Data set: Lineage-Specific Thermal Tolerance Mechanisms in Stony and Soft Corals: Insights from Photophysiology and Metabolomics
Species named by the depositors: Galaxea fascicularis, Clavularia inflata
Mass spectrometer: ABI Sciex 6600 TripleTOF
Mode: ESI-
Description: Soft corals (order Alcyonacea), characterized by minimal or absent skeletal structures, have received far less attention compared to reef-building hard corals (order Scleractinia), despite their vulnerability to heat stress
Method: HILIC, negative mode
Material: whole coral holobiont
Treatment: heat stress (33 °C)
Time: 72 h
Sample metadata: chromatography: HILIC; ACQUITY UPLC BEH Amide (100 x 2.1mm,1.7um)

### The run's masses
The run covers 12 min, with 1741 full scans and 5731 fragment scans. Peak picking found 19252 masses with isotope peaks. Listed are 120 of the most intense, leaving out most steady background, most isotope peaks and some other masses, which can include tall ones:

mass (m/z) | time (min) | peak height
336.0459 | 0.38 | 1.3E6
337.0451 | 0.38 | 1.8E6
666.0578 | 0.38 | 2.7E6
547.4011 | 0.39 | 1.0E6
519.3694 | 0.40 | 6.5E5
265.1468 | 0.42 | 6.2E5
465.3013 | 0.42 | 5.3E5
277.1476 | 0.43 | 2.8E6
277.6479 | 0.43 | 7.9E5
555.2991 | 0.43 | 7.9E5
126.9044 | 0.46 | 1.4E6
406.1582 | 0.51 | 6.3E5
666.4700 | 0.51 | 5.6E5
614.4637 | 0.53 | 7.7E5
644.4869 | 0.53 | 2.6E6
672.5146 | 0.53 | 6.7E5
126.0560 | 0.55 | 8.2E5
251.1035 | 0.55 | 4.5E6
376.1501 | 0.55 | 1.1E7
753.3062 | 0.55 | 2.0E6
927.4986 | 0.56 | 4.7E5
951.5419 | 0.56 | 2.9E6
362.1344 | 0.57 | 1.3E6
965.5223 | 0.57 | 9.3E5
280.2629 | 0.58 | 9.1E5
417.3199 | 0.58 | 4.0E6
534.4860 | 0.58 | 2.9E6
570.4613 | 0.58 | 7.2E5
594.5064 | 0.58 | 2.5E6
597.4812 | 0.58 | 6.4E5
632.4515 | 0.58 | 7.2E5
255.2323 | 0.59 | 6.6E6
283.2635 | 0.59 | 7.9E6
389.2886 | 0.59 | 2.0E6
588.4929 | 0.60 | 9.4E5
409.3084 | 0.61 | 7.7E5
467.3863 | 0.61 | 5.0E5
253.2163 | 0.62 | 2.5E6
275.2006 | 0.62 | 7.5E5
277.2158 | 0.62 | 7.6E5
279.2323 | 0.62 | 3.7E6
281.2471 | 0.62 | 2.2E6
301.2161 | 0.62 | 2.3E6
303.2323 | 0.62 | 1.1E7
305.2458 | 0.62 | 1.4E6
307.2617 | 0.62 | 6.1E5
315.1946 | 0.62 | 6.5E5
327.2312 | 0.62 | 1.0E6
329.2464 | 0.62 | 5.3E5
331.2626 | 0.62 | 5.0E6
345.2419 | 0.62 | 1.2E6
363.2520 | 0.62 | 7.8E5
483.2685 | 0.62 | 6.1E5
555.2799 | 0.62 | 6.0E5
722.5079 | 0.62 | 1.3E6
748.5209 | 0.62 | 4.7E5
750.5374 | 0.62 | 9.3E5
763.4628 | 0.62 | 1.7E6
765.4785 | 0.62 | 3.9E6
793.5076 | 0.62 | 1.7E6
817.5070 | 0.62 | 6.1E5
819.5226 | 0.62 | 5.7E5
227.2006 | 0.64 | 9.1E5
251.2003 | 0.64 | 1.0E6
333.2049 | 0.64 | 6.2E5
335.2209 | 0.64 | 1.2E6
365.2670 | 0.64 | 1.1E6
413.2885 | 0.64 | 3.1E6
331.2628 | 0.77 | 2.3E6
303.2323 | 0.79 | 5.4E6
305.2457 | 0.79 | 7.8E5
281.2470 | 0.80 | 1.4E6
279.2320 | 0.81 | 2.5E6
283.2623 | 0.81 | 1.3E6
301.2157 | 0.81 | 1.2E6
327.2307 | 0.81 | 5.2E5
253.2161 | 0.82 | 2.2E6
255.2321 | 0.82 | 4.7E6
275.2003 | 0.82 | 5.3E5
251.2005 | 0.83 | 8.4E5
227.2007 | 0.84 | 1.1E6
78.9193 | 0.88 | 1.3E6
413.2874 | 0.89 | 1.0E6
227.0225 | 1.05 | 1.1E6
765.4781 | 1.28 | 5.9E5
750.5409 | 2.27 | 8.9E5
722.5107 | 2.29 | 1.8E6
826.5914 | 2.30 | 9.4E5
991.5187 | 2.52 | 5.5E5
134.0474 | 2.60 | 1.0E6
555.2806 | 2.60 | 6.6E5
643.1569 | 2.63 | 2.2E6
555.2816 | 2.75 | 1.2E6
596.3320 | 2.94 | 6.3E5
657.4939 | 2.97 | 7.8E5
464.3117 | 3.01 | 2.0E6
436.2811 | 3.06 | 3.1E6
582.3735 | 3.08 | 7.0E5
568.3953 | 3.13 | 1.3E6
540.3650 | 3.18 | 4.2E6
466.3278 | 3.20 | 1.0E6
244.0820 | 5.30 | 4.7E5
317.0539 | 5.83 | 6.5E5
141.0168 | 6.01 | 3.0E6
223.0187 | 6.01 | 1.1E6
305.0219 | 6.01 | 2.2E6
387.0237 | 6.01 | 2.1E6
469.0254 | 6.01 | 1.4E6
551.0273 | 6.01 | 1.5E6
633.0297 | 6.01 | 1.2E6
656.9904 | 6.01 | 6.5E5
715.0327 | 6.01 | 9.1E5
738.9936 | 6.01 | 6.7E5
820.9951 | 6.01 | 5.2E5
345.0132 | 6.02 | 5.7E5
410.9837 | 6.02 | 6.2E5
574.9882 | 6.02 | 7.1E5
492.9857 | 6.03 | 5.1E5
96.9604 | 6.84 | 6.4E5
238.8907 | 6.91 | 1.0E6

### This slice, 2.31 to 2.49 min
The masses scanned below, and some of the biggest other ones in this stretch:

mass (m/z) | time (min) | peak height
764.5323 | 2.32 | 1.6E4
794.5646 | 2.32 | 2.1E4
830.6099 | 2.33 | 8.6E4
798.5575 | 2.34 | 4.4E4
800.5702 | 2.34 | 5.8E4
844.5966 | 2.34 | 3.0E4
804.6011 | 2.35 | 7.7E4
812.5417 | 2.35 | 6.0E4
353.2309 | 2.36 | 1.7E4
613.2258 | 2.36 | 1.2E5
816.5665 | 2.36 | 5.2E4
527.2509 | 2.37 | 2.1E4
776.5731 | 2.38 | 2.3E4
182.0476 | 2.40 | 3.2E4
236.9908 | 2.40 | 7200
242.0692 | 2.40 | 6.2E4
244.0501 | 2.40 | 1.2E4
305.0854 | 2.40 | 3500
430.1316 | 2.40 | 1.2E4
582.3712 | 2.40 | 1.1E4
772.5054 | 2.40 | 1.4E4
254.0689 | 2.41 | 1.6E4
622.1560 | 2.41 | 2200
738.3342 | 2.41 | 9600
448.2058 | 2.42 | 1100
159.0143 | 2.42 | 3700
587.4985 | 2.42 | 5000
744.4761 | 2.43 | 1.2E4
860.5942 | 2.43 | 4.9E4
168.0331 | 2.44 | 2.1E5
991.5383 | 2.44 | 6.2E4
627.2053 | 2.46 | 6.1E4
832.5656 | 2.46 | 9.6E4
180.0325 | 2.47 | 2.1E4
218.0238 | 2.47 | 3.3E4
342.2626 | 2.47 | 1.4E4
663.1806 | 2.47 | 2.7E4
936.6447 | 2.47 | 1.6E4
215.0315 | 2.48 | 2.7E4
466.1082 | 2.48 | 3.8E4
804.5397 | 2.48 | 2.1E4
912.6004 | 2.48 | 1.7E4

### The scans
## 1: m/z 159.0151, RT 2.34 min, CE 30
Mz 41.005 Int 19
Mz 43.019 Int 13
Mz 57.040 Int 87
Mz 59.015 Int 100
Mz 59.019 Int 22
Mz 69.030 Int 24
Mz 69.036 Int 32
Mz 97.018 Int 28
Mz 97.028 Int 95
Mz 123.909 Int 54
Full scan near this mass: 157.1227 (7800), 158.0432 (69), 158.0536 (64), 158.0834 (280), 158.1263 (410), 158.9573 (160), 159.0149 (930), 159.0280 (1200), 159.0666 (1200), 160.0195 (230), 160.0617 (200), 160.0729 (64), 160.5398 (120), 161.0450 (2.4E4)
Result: Fragments with one fitting formula: 69.036 C4H5O-, 59.015 C2H3O2-. The spectrum may be mixed.

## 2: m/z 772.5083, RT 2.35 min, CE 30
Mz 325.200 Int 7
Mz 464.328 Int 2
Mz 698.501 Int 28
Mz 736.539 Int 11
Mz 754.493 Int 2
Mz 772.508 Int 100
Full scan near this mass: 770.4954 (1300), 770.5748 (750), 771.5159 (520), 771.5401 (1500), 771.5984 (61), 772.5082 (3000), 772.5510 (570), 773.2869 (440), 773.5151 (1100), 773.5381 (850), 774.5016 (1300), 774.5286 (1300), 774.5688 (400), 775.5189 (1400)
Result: Tentative composition C41H75NO10P-. A better scan would help confirm this.

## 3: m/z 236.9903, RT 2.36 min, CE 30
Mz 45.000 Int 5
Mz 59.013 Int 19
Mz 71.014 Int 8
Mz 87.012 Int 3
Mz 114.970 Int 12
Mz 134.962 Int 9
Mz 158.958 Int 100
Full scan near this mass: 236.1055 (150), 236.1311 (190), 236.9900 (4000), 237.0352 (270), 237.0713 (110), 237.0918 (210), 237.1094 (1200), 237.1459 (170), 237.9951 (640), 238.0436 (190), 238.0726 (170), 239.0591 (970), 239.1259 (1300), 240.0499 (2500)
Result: Reads as inorganic or metal-containing ion. (p = 0.80)

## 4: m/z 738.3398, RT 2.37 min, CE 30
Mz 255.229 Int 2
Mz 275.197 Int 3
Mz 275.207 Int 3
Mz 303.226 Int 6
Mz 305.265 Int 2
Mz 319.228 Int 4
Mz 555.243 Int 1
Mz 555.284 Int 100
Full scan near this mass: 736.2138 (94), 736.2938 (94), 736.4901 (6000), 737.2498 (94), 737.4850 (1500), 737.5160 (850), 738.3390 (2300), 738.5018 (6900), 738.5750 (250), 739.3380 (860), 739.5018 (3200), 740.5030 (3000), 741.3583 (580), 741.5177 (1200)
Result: Unassigned. The spectrum may be mixed.

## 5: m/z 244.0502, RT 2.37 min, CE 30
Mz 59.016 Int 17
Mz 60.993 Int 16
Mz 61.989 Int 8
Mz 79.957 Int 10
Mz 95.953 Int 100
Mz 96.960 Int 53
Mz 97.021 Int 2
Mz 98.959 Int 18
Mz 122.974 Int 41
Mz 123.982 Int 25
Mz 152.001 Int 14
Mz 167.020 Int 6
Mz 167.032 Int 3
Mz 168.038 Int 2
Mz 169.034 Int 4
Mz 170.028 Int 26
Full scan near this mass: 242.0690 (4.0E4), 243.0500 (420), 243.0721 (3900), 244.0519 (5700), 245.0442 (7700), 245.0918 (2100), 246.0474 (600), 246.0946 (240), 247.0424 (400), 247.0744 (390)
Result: Reads as inorganic or metal-containing ion. (p = 0.80)

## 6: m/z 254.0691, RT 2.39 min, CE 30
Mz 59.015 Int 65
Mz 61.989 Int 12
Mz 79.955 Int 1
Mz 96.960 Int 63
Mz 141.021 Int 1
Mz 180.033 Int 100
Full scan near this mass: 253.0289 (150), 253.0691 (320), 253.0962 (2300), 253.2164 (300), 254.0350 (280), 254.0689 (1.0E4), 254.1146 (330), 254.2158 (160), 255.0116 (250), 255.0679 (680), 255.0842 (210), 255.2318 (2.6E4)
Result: Tentative formulas, best first: C8H16NO6S-, score 0.83. If C8H16NO6S-: assigned ions: 180.033 C5H10NO4S-, 96.960 HO4S-, 59.015 C2H3O2-.

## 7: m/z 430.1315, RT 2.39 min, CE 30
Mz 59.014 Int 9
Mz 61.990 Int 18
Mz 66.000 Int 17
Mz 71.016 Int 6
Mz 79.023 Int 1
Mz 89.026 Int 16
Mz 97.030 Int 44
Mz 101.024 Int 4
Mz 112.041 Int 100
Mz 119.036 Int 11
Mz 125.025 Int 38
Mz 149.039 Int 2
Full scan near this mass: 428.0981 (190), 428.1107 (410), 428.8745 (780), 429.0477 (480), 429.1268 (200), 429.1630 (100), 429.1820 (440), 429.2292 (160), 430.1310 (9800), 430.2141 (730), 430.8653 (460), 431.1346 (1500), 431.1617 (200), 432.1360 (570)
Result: Fragments with one fitting formula: 112.041 C5H6NO2-, 59.014 C2H3O2-. Tentative formulas, best first: C18H24NO11-, score 0.49; C22H24NO6S-, score 0.44.

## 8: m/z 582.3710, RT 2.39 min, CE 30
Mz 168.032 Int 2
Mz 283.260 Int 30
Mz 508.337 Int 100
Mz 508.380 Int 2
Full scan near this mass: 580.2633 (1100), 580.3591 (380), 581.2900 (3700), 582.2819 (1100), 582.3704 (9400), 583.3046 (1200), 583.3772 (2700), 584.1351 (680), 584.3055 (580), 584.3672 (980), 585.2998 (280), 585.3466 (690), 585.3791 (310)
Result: Probably LPC 18:0, C26H54NO7P, as [M+CH3COO]-. (p = 0.80).
Fragment ions:
508.337 = C25H51NO7P- loss of C3H6O2

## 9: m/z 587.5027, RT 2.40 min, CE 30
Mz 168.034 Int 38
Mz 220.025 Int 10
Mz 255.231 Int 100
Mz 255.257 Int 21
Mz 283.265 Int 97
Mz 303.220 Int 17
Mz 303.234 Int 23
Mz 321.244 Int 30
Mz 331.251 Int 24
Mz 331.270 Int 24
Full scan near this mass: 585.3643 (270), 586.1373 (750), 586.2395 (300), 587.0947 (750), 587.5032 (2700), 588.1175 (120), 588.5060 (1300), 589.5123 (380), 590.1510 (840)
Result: Tentative composition C38H67O4-. (p = 0.66).
Fragment ions:
255.231 = C16H31O2-
283.265 = C18H35O2-
303.234 = C20H31O2-
321.244 = C20H33O3-
Candidates for C38H68O4 [M-H]-, with the chance of each:
C=C1CCC2C(C)(C(=O)O)CCCC2(C)C1CCC(C)CCOC(=O)CCCCCCCCCCCCCCCCC 26%
10-octadecanoyloxyicosa-11,14,17-trienoic acid, CCC=CCC=CCC=CC(CCCCCCCCC(=O)O)OC(=O)CCCCCCCCCCCCCCCCC 3%
none of these 71%

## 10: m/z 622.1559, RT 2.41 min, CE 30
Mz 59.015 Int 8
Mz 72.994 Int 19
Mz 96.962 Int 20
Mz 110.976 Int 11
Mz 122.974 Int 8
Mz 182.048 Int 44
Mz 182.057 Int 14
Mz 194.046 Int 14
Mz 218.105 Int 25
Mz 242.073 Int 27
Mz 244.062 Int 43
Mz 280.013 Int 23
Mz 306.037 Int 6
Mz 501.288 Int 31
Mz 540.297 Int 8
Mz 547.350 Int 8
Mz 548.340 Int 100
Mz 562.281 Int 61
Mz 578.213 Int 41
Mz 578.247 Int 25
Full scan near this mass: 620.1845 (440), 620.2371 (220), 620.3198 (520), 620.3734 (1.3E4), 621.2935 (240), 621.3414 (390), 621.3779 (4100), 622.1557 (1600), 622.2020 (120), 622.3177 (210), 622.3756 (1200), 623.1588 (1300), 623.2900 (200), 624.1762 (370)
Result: Fragments with one fitting formula: 72.994 C2HO3-, 59.015 C2H3O2-. The spectrum may be mixed.

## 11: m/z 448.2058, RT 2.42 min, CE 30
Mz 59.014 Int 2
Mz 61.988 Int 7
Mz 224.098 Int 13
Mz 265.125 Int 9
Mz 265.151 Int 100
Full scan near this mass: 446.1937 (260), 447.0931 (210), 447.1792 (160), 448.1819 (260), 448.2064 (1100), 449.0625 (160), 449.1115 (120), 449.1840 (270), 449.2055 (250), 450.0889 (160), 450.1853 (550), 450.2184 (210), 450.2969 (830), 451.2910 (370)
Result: Tentative formulas, best first: C20H35NO8P-, score 0.39.

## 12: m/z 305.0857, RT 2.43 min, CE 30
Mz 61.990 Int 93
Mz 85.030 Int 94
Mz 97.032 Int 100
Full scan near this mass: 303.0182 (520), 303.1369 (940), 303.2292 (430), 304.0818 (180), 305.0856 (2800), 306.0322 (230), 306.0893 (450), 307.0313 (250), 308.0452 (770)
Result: Tentative composition C12H17O9-. A better scan would help confirm this. Much of the strong signal is not assigned to this ion.

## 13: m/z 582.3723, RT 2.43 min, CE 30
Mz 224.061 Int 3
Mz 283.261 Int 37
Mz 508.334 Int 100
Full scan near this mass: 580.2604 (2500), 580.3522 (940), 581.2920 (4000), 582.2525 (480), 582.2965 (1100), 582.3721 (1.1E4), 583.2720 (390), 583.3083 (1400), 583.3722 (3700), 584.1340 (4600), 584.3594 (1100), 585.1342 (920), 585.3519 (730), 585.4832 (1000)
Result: Tentative composition C28H57NO9P-. A better scan would help confirm this. Much of the strong signal is not assigned to this ion.

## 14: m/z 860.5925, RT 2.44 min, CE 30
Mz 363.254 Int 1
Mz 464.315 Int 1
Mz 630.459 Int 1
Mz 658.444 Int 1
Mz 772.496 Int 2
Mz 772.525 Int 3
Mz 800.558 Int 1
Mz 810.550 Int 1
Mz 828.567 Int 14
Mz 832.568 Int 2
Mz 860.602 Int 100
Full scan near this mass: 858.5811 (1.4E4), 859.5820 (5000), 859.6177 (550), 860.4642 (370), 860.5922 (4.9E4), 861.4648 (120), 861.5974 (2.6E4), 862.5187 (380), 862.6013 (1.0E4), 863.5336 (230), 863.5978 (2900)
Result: Losses from the precursor: C2H4 to 832.568, CH4O to 828.567.

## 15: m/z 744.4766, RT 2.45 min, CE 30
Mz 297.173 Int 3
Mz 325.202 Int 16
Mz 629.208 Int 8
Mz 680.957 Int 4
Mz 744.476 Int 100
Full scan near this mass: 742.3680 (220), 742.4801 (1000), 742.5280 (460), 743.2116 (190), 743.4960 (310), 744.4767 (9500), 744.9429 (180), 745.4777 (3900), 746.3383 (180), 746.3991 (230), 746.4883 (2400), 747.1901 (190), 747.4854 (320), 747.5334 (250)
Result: Ion C39H71NO10P-, likely [M-H]- of C39H72NO10P; structure open. (p = 0.91). Class: Glycerophospholipids. A better scan would help confirm this.
Fragment ions:
325.202 = C18H29O5-
744.476 = C39H71NO10P- (precursor)
Candidates for C39H72NO10P [M-H]-, with the chance of each:
CCCCCCCCCCCCCCC=COCC(COP(=O)(O)OCCN)OC(=O)CC=CCC1C(O)CC(O)C1C=CC(O)CCCCC 36%
CCCCCCCCCCCCCCC=COC(COC(=O)CC=CCC1C(O)CC(O)C1C=CC(O)CCCCC)COP(=O)(O)OCCN 33%
none of these 31%

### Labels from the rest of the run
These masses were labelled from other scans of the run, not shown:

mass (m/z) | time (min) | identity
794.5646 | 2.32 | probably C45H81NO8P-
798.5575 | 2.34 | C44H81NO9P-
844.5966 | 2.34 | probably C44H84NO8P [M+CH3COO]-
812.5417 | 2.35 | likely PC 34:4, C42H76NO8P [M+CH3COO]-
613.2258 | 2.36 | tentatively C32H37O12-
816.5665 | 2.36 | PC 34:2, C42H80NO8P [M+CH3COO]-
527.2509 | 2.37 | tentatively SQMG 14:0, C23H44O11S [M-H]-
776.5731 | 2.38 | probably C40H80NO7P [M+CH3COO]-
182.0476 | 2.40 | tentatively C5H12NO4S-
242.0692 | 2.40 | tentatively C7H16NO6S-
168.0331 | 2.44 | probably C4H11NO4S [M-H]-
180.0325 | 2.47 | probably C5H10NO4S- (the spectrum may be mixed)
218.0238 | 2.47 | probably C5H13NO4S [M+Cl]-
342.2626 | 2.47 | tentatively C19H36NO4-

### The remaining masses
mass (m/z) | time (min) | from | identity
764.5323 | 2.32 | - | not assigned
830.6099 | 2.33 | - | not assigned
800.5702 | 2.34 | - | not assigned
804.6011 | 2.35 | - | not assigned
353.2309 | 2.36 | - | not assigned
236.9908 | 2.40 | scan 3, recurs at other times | probably an inorganic or metal-containing ion (perhaps background, or a peak's tail)
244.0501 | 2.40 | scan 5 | probably an inorganic or metal-containing ion
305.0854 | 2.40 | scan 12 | tentatively C12H17O9- (the spectrum may be mixed)
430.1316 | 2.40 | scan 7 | not assigned
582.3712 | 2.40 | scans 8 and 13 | likely LPC 18:0, C26H54NO7P [M+CH3COO]-
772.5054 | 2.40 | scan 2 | tentatively C41H75NO10P-
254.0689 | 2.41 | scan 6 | not assigned
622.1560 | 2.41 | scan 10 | not assigned
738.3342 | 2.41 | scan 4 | not assigned
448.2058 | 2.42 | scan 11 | not assigned
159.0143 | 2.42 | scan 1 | not assigned
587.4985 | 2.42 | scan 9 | tentatively C38H67O4-
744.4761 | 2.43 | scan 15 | probably C39H72NO10P [M-H]-
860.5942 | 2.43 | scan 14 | not assigned
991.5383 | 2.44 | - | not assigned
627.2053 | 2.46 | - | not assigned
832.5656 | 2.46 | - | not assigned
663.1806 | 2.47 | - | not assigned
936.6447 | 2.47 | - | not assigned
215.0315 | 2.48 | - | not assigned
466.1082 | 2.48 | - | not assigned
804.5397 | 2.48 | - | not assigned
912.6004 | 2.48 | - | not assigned